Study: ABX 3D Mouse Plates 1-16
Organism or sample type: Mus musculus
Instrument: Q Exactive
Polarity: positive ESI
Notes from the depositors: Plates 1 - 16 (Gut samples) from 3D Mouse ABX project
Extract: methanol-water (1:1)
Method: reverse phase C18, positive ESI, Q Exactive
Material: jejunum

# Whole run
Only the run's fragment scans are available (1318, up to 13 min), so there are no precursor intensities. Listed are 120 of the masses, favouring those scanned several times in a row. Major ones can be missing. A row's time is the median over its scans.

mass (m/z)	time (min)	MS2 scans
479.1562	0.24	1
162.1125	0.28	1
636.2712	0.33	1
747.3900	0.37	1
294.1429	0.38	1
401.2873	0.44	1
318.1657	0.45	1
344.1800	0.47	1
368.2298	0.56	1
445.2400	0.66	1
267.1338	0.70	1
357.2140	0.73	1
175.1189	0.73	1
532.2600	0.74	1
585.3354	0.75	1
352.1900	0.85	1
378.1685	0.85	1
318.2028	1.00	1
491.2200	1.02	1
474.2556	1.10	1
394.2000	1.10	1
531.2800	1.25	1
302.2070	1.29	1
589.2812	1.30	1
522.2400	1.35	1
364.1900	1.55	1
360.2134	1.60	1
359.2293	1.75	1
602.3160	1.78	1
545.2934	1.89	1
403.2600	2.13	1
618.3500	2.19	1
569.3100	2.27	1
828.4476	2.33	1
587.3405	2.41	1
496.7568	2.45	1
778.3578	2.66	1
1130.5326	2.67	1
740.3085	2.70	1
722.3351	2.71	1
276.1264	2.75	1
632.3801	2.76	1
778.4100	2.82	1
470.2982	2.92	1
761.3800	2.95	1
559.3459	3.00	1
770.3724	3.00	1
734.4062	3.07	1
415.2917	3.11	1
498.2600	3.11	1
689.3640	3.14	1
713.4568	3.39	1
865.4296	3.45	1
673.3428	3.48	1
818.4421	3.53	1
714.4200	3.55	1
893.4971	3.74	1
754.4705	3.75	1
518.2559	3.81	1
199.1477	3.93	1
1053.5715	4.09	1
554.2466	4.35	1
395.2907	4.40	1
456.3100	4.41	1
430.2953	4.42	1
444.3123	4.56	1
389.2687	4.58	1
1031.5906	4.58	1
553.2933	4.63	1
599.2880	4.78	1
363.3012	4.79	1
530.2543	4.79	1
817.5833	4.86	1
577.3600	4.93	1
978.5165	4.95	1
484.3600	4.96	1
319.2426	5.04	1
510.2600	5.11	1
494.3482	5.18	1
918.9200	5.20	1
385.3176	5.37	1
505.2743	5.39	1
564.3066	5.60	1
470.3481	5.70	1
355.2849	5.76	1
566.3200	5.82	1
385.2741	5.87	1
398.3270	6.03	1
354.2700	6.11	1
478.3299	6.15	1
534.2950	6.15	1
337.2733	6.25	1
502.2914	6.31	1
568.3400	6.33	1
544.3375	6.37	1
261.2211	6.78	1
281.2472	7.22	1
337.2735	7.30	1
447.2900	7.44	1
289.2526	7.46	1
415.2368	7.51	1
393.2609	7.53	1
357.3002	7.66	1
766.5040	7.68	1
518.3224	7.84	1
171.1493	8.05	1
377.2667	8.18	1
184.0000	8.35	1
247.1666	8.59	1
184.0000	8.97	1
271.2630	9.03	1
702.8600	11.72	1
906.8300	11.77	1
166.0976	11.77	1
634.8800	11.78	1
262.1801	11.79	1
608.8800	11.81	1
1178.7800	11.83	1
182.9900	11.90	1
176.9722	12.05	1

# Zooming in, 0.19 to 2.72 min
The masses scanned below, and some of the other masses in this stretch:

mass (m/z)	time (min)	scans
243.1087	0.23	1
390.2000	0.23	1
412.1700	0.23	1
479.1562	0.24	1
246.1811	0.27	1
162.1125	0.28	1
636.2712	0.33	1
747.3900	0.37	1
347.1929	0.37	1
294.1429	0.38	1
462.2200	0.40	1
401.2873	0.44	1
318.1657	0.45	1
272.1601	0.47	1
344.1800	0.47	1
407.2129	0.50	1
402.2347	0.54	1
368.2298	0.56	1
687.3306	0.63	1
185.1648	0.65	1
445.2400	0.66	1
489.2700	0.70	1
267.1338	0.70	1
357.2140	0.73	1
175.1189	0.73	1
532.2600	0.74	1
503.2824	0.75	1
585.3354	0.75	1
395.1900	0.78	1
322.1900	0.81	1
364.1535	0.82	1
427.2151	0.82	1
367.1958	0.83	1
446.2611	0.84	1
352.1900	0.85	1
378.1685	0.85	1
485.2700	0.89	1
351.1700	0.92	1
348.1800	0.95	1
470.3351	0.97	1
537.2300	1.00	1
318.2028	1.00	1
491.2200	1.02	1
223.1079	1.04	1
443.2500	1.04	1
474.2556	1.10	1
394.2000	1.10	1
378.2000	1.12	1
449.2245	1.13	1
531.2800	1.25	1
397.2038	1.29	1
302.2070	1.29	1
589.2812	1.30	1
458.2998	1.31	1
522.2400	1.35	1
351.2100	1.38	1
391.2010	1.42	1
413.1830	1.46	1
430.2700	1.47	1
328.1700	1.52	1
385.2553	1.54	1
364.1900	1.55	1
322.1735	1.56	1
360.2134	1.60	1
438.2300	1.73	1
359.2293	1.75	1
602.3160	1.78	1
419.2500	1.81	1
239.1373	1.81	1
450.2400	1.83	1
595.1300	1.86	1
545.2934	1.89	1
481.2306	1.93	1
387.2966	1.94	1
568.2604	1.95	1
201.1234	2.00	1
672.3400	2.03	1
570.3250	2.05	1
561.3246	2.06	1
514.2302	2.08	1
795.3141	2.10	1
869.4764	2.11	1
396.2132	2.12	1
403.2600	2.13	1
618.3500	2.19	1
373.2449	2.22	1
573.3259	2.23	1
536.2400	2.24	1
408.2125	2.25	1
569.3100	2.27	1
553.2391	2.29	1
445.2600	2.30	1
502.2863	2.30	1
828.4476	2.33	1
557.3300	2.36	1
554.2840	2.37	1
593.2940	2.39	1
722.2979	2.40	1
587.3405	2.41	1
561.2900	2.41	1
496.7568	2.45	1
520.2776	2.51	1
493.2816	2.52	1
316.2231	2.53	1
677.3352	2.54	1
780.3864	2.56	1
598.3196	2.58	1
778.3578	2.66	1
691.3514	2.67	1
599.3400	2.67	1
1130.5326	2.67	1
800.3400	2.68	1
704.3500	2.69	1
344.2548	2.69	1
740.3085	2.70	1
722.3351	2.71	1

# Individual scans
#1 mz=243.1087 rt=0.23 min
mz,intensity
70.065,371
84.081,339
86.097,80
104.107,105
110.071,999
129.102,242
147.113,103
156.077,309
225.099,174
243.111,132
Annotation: Ion formula C9H15N4O4+; adduct and structure open. Confidence 1.00.
Peak formulas, by exact mass:
- 243.111: C9H15N4O4+ precursor
- 225.099: C9H13N4O3+
- 156.077: C6H10N3O2+
- 147.113: C6H15N2O2+
- 110.071: C5H8N3+
- 86.097: C5H12N+
- 84.081: C5H10N+
- 70.065: C4H8N+

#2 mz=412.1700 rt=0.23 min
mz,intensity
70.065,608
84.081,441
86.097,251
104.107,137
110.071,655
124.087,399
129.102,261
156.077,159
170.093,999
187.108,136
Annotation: Small ions: 170.093 C7H12N3O2+, 156.077 C6H10N3O2+, 124.087 C6H10N3+, 110.071 C5H8N3+, 104.107 C5H14NO+, 86.097 C5H12N+, 84.081 C5H10N+, 70.065 C4H8N+. No confident formula. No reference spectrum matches.

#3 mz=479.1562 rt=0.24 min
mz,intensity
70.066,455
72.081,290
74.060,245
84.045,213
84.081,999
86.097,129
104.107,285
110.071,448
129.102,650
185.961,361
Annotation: Small ions: 110.071 C5H8N3+, 104.107 C5H14NO+, 86.097 C5H12N+, 84.081 C5H10N+, 84.045 C4H6NO+, 74.060 C3H8NO+, 72.081 C4H10N+, 70.066 C4H8N+. Ranked ion formulas (unconfirmed): C16H27N6O9S+ 0.15. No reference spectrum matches.

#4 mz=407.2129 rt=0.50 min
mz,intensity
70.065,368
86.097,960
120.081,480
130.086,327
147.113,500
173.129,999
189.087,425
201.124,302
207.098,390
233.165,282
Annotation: C16H31N4O8+; most likely C16H30N4O8 as [M+H]+. No structure assigned. Confidence 0.93. Class: Polypeptides.
Possible structures for C16H30N4O8 [M+H]+ (probability):
- CC(C)CC(NC(=O)C(N)CO)C(=O)NC(CO)C(=O)NC(C(=O)O)C(C)O (in silico) (0.12)
- other (0.88)
Peak formulas, by exact mass:
- 233.165: C14H21N2O+
- 207.098: C7H15N2O5+
- 201.124: C9H17N2O3+
- 189.087: C7H13N2O4+
- 173.129: C8H17N2O2+
- 147.113: C6H15N2O2+
- 130.086: C6H12NO2+
- 120.081: C8H10N+
- 86.097: C5H12N+
- 70.065: C4H8N+

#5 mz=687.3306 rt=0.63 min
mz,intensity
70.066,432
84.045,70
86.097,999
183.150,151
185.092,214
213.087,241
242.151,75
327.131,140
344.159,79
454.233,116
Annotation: C28H47N8O12+; most likely C28H46N8O12 as [M+H]+. No structure assigned. Confidence 0.95. Class: Polypeptides.
Possible structures for C28H46N8O12 [M+H]+ (probability):
- CCC(C)C(NC(=O)C1CCCN1C(=O)C(N)CC(=O)O)C(=O)NC(CCC(N)=O)C(=O)NC(CC(N)=O)C(=O)NC(C(=O)O)C(C)O (in silico) (0.16)
- other (0.84)
Peak formulas, by exact mass:
- 454.233: C25H32N3O5+
- 242.151: C11H20N3O3+
- 213.087: C9H13N2O4+
- 185.092: C8H13N2O3+
- 183.150: C10H19N2O+
- 86.097: C5H12N+
- 84.045: C4H6NO+
- 70.066: C4H8N+

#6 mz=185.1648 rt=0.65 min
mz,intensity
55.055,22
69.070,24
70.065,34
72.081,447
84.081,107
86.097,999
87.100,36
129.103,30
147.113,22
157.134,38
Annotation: Ion formula C10H21N2O+; adduct and structure open. Confidence 1.00. Class: Carboxylic acids and derivatives.
Peak formulas, by exact mass:
- 86.097: C5H12N+
- 84.081: C5H10N+
- 72.081: C4H10N+

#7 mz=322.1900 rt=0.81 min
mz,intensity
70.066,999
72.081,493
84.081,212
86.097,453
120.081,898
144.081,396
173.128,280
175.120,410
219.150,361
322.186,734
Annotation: Small ions: 144.081 C10H10N+, 120.081 C8H10N+, 86.097 C5H12N+, 84.081 C5H10N+, 72.081 C4H10N+, 70.066 C4H8N+. No confident formula. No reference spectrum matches.

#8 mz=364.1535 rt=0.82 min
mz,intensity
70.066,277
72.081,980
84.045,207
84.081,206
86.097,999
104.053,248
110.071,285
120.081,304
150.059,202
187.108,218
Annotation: C14H26N3O6S+; most likely C14H25N3O6S as [M+H]+. No structure assigned. Confidence 0.96.
Peak formulas, by exact mass:
- 187.108: C8H15N2O3+
- 150.059: C5H12NO2S+
- 120.081: C8H10N+
- 110.071: C5H8N3+
- 104.053: C4H10NS+
- 86.097: C5H12N+
- 84.081: C5H10N+
- 84.045: C4H6NO+
- 72.081: C4H10N+
- 70.066: C4H8N+

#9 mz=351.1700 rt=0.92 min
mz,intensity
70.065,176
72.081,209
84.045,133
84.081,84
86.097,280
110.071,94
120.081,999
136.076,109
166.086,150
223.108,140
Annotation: C21H23N2O3+ fits the precursor's mass; [M+H]+ of C21H22N2O3. Structure not assigned.
Peak formulas, by exact mass:
- 223.108: C11H15N2O3+
- 166.086: C9H12NO2+
- 136.076: C8H10NO+
- 120.081: C8H10N+
- 86.097: C5H12N+
- 84.081: C5H10N+
- 84.045: C4H6NO+
- 72.081: C4H10N+
- 70.065: C4H8N+

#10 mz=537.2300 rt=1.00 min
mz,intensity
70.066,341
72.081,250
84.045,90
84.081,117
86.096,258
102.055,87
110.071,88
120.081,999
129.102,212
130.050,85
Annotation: C23H33N6O9+; most likely C23H32N6O9 as [M+H]+. No structure assigned. Confidence 0.94.
Peak formulas, by exact mass:
- 130.050: C5H8NO3+
- 120.081: C8H10N+
- 110.071: C5H8N3+
- 102.055: C4H8NO2+
- 86.096: C5H12N+
- 84.081: C5H10N+
- 84.045: C4H6NO+
- 72.081: C4H10N+
- 70.066: C4H8N+

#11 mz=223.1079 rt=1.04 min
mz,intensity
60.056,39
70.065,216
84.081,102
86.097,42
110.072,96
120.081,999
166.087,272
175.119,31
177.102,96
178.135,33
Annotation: [M+H]+ of C11H14N2O3; probably Glycyl-phenylalanine, NCC(=O)NC(Cc1ccccc1)C(=O)O or a near isomer. Confidence 0.89. Class: Carboxylic acids and derivatives.
Peak formulas, by exact mass:
- 177.102: C10H13N2O+
- 166.087: C9H12NO2+
- 120.081: C8H10N+
- 86.097: C5H12N+
- 84.081: C5H10N+
- 70.065: C4H8N+

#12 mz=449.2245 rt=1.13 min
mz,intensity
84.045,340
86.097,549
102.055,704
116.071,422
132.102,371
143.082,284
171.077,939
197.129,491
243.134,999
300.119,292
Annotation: C18H33N4O9+; most likely C18H32N4O9 as [M+H]+. No structure assigned. Confidence 0.96.
Possible structures for C18H32N4O9 [M+H]+ (probability):
- CC(C)CC(NC(=O)C(CCC(=O)O)NC(=O)C(NC(=O)C(N)CO)C(C)O)C(=O)O (in silico) (0.12)
- CCC(C)C(NC(=O)C(CCC(=O)O)NC(=O)C(NC(=O)C(N)CO)C(C)O)C(=O)O (in silico) (0.03)
- other (0.85)
Peak formulas, by exact mass:
- 300.119: C12H18N3O6+
- 243.134: C11H19N2O4+
- 197.129: C10H17N2O2+
- 171.077: C7H11N2O3+
- 143.082: C6H11N2O2+
- 132.102: C6H14NO2+
- 116.071: C5H10NO2+
- 102.055: C4H8NO2+
- 86.097: C5H12N+
- 84.045: C4H6NO+

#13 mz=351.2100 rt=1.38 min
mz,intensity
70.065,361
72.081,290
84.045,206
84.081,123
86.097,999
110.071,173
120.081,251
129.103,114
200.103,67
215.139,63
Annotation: Small ions: 120.081 C8H10N+, 110.071 C5H8N3+, 86.097 C5H12N+, 84.081 C5H10N+, 84.045 C4H6NO+, 72.081 C4H10N+, 70.065 C4H8N+. Ranked ion formulas (unconfirmed): C19H31N2O2S+ 0.21. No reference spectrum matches.

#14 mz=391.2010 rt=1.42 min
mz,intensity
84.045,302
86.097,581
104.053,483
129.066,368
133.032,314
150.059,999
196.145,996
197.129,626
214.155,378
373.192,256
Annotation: [M+H]+ of C16H30N4O5S; a weak lead is Gln-Leu-Met, CSCCC(NC(=O)C(CC(C)C)NC(=O)C(N)CCC(N)=O)C(=O)O or something close to it. Confidence 0.52.
Possible structures for C16H30N4O5S [M+H]+ (probability):
- Gln-Leu-Met, CSCCC(NC(=O)C(CC(C)C)NC(=O)C(N)CCC(N)=O)C(=O)O (0.18)
- Gln-Ile-Met, CCC(C)C(NC(=O)C(N)CCC(N)=O)C(=O)NC(CCSC)C(=O)O (0.14)
- other (0.68)
Peak formulas, by exact mass:
- 373.192: C16H29N4O4S+
- 214.155: C10H20N3O2+
- 197.129: C10H17N2O2+
- 196.145: C10H18N3O+
- 150.059: C5H12NO2S+
- 133.032: C5H9O2S+
- 129.066: C5H9N2O2+
- 104.053: C4H10NS+
- 86.097: C5H12N+
- 84.045: C4H6NO+

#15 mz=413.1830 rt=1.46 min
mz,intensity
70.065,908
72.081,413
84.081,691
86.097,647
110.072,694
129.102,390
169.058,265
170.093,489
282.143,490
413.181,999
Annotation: Elutes with scan 14, and the two masses fit one molecule, C16H30N4O5S, as [M+H]+ there and [M+Na]+ here. Going by this scan only: Small ions: 170.093 C7H12N3O2+, 110.072 C5H8N3+, 86.097 C5H12N+, 84.081 C5H10N+, 72.081 C4H10N+, 70.065 C4H8N+. No confident formula. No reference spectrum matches.

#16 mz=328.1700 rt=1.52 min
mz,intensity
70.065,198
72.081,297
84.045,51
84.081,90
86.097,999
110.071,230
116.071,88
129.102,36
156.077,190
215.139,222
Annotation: Ranked ion formulas (unconfirmed): C23H22NO+ 0.51. If C23H22NO+: assigned ions: 86.097 C5H12N+, 84.081 C5H10N+, 84.045 C4H6NO+, 72.081 C4H10N+, 70.065 C4H8N+. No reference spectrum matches.

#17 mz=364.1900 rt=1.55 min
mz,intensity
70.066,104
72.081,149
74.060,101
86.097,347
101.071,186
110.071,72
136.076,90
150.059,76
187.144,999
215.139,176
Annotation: [M+H]+ of C15H29N3O5S; a weak lead is Ile-Thr-Met, CCC(C)C(N)C(=O)NC(C(=O)NC(CCSC)C(=O)O)C(C)O or something close to it. Confidence 0.51.
Peak formulas, by exact mass:
- 215.139: C10H19N2O3+
- 187.144: C9H19N2O2+
- 150.059: C5H12NO2S+
- 136.076: C8H10NO+
- 110.071: C5H8N3+
- 101.071: C4H9N2O+
- 86.097: C5H12N+
- 74.060: C3H8NO+
- 72.081: C4H10N+
- 70.066: C4H8N+

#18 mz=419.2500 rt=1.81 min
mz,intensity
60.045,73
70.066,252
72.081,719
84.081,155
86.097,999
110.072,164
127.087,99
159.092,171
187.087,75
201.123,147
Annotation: Ion formula probably C18H35N4O7+. Confidence 0.69.
Peak formulas, by exact mass:
- 201.123: C9H17N2O3+
- 187.087: C11H11N2O+
- 159.092: C10H11N2+
- 127.087: C6H11N2O+
- 110.072: C5H8N3+
- 86.097: C5H12N+
- 84.081: C5H10N+
- 72.081: C4H10N+
- 70.066: C4H8N+
- 60.045: C2H6NO+

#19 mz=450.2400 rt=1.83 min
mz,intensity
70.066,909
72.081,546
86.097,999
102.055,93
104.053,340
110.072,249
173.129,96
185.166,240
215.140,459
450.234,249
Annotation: Small ions: 173.129 C8H17N2O2+, 110.072 C5H8N3+, 102.055 C4H8NO2+, 86.097 C5H12N+, 72.081 C4H10N+, 70.066 C4H8N+. No confident formula. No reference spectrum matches.

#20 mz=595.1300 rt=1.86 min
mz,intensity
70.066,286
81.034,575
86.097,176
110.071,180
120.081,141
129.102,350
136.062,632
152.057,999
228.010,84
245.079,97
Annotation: Small ions: 136.062 C5H6N5+, 120.081 C8H10N+, 110.071 C5H8N3+, 86.097 C5H12N+, 81.034 C5H5O+, 70.066 C4H8N+. No confident formula. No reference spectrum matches.

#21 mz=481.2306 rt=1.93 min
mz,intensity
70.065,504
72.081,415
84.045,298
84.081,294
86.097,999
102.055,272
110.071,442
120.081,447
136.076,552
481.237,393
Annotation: C22H33N4O8+; most likely C22H32N4O8 as [M+H]+. No structure assigned. Confidence 0.90. Class: Polypeptides.
Possible structures for C22H32N4O8 [M+H]+ (probability):
- CC(C)CC(N)C(=O)NCC(=O)NC(CCC(=O)O)C(=O)NC(Cc1ccc(O)cc1)C(=O)O (in silico) (0.12)
- CCC(C)C(N)C(=O)NCC(=O)NC(CCC(=O)O)C(=O)NC(Cc1ccc(O)cc1)C(=O)O (in silico) (0.04)
- other (0.84)
Peak formulas, by exact mass:
- 136.076: C8H10NO+
- 120.081: C8H10N+
- 110.071: C5H8N3+
- 102.055: C4H8NO2+
- 86.097: C5H12N+
- 84.081: C5H10N+
- 84.045: C4H6NO+
- 72.081: C4H10N+
- 70.065: C4H8N+

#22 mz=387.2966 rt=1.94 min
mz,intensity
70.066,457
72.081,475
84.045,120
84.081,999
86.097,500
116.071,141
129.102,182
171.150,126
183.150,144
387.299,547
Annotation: C19H39N4O4+; most likely C19H38N4O4 as [M+H]+. No structure assigned. Confidence 0.82.
Possible structures for C19H38N4O4 [M+H]+ (probability):
- CCC(C)C(NC(=O)C(NC(=O)C(N)CCCCN(C)C)C(C)C)C(=O)O (in silico) (0.05)
- CC(C)CC(NC(=O)C(NC(=O)C(N)CCCCN(C)C)C(C)C)C(=O)O (in silico) (0.05)
- other (0.90)
Peak formulas, by exact mass:
- 387.299: C19H39N4O4+ precursor
- 183.150: C10H19N2O+
- 171.150: C9H19N2O+
- 116.071: C5H10NO2+
- 86.097: C5H12N+
- 84.081: C5H10N+
- 84.045: C4H6NO+
- 72.081: C4H10N+
- 70.066: C4H8N+

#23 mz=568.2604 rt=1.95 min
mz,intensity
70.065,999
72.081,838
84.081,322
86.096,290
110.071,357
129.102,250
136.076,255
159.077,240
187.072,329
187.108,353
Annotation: C25H38N5O10+; most likely C25H37N5O10 as [M+H]+. No structure assigned. Confidence 0.98.
Possible structures for C25H37N5O10 [M+H]+ (probability):
- CC(C)C(NC(=O)C(CCC(=O)O)NC(=O)CN)C(=O)NC(C(=O)NC(Cc1ccc(O)cc1)C(=O)O)C(C)O (in silico) (0.11)
- other (0.89)
Peak formulas, by exact mass:
- 187.108: C8H15N2O3+
- 187.072: C7H11N2O4+
- 159.077: C6H11N2O3+
- 136.076: C8H10NO+
- 110.071: C5H8N3+
- 86.096: C5H12N+
- 84.081: C5H10N+
- 72.081: C4H10N+
- 70.065: C4H8N+

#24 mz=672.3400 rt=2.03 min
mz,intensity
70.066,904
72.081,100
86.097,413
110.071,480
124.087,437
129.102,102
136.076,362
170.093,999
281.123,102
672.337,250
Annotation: Small ions: 170.093 C7H12N3O2+, 136.076 C8H10NO+, 124.087 C6H10N3+, 110.071 C5H8N3+, 86.097 C5H12N+, 72.081 C4H10N+, 70.066 C4H8N+. No confident formula. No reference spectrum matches.

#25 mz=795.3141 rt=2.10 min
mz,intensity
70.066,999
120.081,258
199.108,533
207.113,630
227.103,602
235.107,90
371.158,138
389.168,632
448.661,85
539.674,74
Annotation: Small ions: 120.081 C8H10N+, 70.066 C4H8N+. No confident formula. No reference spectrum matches.

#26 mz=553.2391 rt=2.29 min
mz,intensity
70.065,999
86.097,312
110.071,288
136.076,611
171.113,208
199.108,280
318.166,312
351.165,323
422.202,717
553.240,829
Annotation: Small ions: 171.113 C8H15N2O2+, 136.076 C8H10NO+, 110.071 C5H8N3+, 86.097 C5H12N+, 70.065 C4H8N+. No confident formula. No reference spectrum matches.

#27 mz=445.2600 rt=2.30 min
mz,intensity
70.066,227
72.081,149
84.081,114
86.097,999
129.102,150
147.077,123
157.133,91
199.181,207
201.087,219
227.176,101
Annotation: Small ions: 147.077 C5H11N2O3+, 86.097 C5H12N+, 84.081 C5H10N+, 72.081 C4H10N+, 70.066 C4H8N+. No confident formula. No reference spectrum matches.

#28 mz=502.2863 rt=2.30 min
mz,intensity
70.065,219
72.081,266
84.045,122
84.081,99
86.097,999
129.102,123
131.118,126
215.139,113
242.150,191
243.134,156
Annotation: Ion formula probably C22H40N5O8+. Confidence 0.68.
Peak formulas, by exact mass:
- 243.134: C11H19N2O4+
- 242.150: C11H20N3O3+
- 215.139: C10H19N2O3+
- 131.118: C6H15N2O+
- 86.097: C5H12N+
- 84.081: C5H10N+
- 84.045: C4H6NO+
- 72.081: C4H10N+
- 70.065: C4H8N+

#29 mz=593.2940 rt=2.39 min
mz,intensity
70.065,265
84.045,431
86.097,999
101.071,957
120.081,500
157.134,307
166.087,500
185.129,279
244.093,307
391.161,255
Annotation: C27H41N6O9+; most likely C27H40N6O9 as [M+H]+. No structure assigned. Confidence 0.98. Class: Polypeptides.
Possible structures for C27H40N6O9 [M+H]+ (probability):
- CC(C)CC(N)C(=O)NC(C)C(=O)NC(CCC(N)=O)C(=O)NC(CC(=O)O)C(=O)NC(Cc1ccccc1)C(=O)O (in silico) (0.15)
- other (0.85)
Peak formulas, by exact mass:
- 391.161: C18H23N4O6+
- 244.093: C9H14N3O5+
- 185.129: C9H17N2O2+
- 166.087: C9H12NO2+
- 157.134: C8H17N2O+
- 120.081: C8H10N+
- 101.071: C4H9N2O+
- 86.097: C5H12N+
- 84.045: C4H6NO+
- 70.065: C4H8N+

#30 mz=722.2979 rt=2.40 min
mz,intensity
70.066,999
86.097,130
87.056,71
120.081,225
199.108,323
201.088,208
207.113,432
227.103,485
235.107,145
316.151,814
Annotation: Ion formula C31H44N7O13+; adduct and structure open. Confidence 0.93. Class: Polypeptides.
Peak formulas, by exact mass:
- 235.107: C10H13N5O2+•
- 227.103: C10H15N2O4+
- 207.113: C11H15N2O2+
- 199.108: C9H15N2O3+
- 120.081: C8H10N+
- 87.056: C3H7N2O+
- 86.097: C5H12N+
- 70.066: C4H8N+

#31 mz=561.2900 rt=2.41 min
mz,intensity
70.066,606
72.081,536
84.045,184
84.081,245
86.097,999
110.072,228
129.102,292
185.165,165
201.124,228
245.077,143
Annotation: Ion formula probably C28H41N4O8+. This ion alone may not settle the call. Confidence 0.60.
Peak formulas, by exact mass:
- 245.077: C9H13N2O6+
- 201.124: C9H17N2O3+
- 185.165: C10H21N2O+
- 110.072: C5H8N3+
- 86.097: C5H12N+
- 84.081: C5H10N+
- 84.045: C4H6NO+
- 72.081: C4H10N+
- 70.066: C4H8N+

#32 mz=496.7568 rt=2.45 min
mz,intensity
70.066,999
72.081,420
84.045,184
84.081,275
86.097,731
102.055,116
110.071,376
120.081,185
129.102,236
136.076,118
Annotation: Small ions: 136.076 C8H10NO+, 120.081 C8H10N+, 110.071 C5H8N3+, 102.055 C4H8NO2+, 86.097 C5H12N+, 84.081 C5H10N+, 84.045 C4H6NO+, 72.081 C4H10N+, 70.066 C4H8N+. No confident formula. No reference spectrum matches.

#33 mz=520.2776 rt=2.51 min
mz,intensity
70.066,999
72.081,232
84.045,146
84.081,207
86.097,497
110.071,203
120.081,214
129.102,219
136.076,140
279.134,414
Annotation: Ion formula C25H38N5O7+; adduct and structure open. Confidence 1.00.
Peak formulas, by exact mass:
- 279.134: C14H19N2O4+
- 136.076: C8H10NO+
- 120.081: C8H10N+
- 110.071: C5H8N3+
- 86.097: C5H12N+
- 84.081: C5H10N+
- 84.045: C4H6NO+
- 72.081: C4H10N+
- 70.066: C4H8N+

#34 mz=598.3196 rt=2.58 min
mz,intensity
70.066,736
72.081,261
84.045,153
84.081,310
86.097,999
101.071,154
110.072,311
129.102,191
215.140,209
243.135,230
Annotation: Ion formula C26H44N7O9+; adduct and structure open. This ion alone may not settle the call. Confidence 0.90.
Peak formulas, by exact mass:
- 215.140: C10H19N2O3+
- 110.072: C5H8N3+
- 101.071: C4H9N2O+
- 86.097: C5H12N+
- 84.081: C5H10N+
- 84.045: C4H6NO+
- 72.081: C4H10N+
- 70.066: C4H8N+

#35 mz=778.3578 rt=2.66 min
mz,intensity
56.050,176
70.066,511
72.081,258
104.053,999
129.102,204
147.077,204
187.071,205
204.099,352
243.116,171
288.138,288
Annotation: Small ions: 147.077 C5H11N2O3+, 72.081 C4H10N+, 70.066 C4H8N+, 56.050 C3H6N+. No confident formula. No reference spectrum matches.

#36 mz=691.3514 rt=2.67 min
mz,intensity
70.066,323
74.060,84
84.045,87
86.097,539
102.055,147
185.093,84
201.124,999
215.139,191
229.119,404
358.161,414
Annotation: C29H51N6O13+; most likely C29H50N6O13 as [M+H]+. No structure assigned. Confidence 0.82.
Peak formulas, by exact mass:
- 358.161: C15H24N3O7+
- 229.119: C10H17N2O4+
- 215.139: C10H19N2O3+
- 201.124: C9H17N2O3+
- 185.093: C8H13N2O3+
- 102.055: C4H8NO2+
- 86.097: C5H12N+
- 84.045: C4H6NO+
- 74.060: C3H8NO+
- 70.066: C4H8N+

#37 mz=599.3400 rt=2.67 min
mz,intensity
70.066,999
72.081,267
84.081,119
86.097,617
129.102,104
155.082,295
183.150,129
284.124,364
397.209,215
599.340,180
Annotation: Ion formula probably C27H47N6O9+. Confidence 0.71.
Peak formulas, by exact mass:
- 599.340: C27H47N6O9+ precursor
- 397.209: C18H29N4O6+
- 284.124: C12H18N3O5+
- 183.150: C10H19N2O+
- 155.082: C7H11N2O2+
- 86.097: C5H12N+
- 84.081: C5H10N+
- 72.081: C4H10N+
- 70.066: C4H8N+

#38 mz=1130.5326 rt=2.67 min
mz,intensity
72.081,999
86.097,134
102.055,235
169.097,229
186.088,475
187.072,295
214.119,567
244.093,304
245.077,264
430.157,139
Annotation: Small ions: 169.097 C8H13N2O2+, 102.055 C4H8NO2+, 86.097 C5H12N+, 72.081 C4H10N+. No confident formula. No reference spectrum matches.

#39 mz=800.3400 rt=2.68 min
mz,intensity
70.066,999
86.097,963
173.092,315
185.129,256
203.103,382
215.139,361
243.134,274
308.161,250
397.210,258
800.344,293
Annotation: Small ions: 173.092 C7H13N2O3+, 86.097 C5H12N+, 70.066 C4H8N+. No confident formula. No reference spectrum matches.

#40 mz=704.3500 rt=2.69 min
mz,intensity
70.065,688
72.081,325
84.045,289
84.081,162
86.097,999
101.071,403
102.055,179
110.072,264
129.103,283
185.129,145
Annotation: C29H50N7O13+; most likely C29H49N7O13 as [M+H]+. No structure assigned. A better scan would help confirm this. Confidence 0.79.
Peak formulas, by exact mass:
- 185.129: C9H17N2O2+
- 110.072: C5H8N3+
- 102.055: C4H8NO2+
- 101.071: C4H9N2O+
- 86.097: C5H12N+
- 84.081: C5H10N+
- 84.045: C4H6NO+
- 72.081: C4H10N+
- 70.065: C4H8N+

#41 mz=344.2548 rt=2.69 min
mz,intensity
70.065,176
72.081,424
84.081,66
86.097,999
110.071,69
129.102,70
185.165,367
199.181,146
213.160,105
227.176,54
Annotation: C17H34N3O4+; most likely C17H33N3O4 as [M+H]+. No structure assigned. Confidence 0.97. Class: Polypeptides.
Possible structures for C17H33N3O4 [M+H]+ (probability):
- Val-Ile-Ile, CCC(C)C(NC(=O)C(NC(=O)C(N)C(C)C)C(C)CC)C(=O)O (0.06)
- Val-Ile-Leu, CCC(C)C(NC(=O)C(N)C(C)C)C(=O)NC(CC(C)C)C(=O)O (0.04)
- Val-Leu-Ile, CCC(C)C(NC(=O)C(CC(C)C)NC(=O)C(N)C(C)C)C(=O)O (0.03)
- other (0.87)
Peak formulas, by exact mass:
- 227.176: C12H23N2O2+
- 213.160: C11H21N2O2+
- 199.181: C11H23N2O+
- 185.165: C10H21N2O+
- 110.071: C5H8N3+
- 86.097: C5H12N+
- 84.081: C5H10N+
- 72.081: C4H10N+
- 70.065: C4H8N+

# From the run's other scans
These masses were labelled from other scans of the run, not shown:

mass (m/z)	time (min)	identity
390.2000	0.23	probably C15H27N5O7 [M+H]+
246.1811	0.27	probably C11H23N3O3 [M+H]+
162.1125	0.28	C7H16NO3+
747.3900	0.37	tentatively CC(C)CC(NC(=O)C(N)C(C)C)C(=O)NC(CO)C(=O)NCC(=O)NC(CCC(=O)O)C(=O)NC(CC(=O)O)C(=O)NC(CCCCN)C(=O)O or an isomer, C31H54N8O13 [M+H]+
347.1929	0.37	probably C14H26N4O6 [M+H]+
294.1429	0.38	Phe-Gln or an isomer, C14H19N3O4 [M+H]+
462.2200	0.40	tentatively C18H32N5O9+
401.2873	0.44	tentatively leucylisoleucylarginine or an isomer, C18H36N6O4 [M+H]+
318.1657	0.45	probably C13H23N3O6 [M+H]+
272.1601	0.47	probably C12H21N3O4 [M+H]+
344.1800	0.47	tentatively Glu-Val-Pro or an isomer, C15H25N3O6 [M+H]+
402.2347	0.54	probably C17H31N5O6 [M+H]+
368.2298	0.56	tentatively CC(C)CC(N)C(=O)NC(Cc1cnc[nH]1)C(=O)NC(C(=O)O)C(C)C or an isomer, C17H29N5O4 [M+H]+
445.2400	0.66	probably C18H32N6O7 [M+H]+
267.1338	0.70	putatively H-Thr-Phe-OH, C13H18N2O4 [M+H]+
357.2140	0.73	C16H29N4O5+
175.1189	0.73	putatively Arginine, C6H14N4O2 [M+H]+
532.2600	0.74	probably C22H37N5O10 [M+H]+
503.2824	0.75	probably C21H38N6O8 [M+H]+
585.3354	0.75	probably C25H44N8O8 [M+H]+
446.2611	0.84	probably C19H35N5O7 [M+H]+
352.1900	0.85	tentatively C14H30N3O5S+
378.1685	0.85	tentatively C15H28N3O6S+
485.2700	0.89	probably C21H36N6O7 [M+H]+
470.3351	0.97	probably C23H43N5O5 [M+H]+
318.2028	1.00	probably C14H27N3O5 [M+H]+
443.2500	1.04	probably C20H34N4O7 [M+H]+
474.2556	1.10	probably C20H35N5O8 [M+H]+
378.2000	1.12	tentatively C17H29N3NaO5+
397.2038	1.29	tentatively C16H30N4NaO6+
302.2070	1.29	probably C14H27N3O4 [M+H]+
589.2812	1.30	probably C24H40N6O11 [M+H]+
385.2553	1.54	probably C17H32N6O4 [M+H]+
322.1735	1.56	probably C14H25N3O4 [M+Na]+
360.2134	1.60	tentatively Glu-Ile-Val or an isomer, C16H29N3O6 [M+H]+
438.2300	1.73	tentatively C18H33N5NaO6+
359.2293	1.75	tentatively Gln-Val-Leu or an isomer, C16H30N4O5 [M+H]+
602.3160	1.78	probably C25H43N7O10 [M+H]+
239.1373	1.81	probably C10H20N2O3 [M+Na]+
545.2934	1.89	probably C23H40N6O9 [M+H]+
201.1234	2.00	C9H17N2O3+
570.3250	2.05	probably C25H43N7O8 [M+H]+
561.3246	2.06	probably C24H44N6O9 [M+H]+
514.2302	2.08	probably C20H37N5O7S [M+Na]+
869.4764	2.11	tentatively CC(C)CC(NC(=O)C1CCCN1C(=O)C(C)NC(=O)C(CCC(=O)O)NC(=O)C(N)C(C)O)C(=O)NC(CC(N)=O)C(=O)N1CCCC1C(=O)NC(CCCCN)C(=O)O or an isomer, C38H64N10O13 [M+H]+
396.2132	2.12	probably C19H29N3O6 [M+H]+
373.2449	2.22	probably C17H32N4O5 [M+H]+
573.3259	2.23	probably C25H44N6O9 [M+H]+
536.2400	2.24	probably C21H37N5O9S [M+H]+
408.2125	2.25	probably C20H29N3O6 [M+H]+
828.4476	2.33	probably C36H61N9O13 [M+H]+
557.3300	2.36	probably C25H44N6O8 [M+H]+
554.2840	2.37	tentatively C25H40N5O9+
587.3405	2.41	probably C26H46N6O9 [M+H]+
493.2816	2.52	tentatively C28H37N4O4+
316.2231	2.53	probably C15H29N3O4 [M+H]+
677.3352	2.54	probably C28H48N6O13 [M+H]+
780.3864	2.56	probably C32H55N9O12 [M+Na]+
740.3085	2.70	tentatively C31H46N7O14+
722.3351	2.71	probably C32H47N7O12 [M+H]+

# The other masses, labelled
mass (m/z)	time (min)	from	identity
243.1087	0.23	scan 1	C9H15N4O4+
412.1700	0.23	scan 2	unlabelled
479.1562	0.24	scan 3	unlabelled
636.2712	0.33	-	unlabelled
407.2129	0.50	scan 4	probably C16H30N4O8 [M+H]+
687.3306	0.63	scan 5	probably C28H46N8O12 [M+H]+
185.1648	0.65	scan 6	C10H21N2O+
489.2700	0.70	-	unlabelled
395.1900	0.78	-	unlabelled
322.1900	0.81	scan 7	unlabelled
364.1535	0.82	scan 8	probably C14H25N3O6S [M+H]+
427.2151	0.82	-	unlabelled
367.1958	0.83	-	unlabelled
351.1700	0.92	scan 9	probably C21H22N2O3 [M+H]+
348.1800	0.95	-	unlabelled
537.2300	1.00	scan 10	probably C23H32N6O9 [M+H]+
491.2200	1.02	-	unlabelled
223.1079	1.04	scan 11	likely Glycyl-phenylalanine or an isomer, C11H14N2O3 [M+H]+
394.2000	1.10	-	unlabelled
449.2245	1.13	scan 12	probably C18H32N4O9 [M+H]+
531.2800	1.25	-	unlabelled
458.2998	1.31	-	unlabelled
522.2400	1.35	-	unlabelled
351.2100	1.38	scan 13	unlabelled
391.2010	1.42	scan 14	tentatively Gln-Leu-Met or an isomer, C16H30N4O5S [M+H]+
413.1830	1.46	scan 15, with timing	probably [M+Na]+ of the molecule that gives 391.2010 (tentatively Gln-Leu-Met or an isomer)
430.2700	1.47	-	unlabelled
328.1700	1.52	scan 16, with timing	probably [M+H-2H2O]+ of the molecule that gives 364.1900 (tentatively Ile-Thr-Met or an isomer)
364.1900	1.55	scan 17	tentatively Ile-Thr-Met or an isomer, C15H29N3O5S [M+H]+
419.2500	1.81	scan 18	tentatively C18H35N4O7+
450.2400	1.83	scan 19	unlabelled
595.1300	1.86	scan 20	unlabelled
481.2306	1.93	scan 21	probably C22H32N4O8 [M+H]+
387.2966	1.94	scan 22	probably C19H38N4O4 [M+H]+
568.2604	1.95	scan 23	probably C25H37N5O10 [M+H]+
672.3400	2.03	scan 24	unlabelled
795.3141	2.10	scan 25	unlabelled
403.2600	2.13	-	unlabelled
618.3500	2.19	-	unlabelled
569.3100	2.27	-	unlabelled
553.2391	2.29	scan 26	unlabelled
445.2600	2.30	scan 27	unlabelled
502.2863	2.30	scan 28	tentatively C22H40N5O8+
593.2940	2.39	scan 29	probably C27H40N6O9 [M+H]+
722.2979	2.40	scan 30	C31H44N7O13+
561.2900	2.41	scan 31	tentatively C28H41N4O8+
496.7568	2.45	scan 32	unlabelled
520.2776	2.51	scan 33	C25H38N5O7+
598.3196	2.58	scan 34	probably C26H44N7O9+
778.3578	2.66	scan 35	unlabelled
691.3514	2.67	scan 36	probably C29H50N6O13 [M+H]+
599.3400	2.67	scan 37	tentatively C27H47N6O9+
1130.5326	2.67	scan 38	unlabelled
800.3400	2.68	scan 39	unlabelled
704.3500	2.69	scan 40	probably C29H49N7O13 [M+H]+
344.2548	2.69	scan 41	probably C17H33N3O4 [M+H]+

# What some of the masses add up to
- At 1.42 min, 2 masses probably come from one molecule, tentatively Gln-Leu-Met or an isomer (C16H30N4O5S): 391.2010 [M+H]+ and 413.1830 [M+Na]+.
- At 1.55 min, 2 masses probably come from one molecule, tentatively Ile-Thr-Met or an isomer (C15H29N3O5S): 364.1900 [M+H]+ and 328.1700 [M+H-2H2O]+.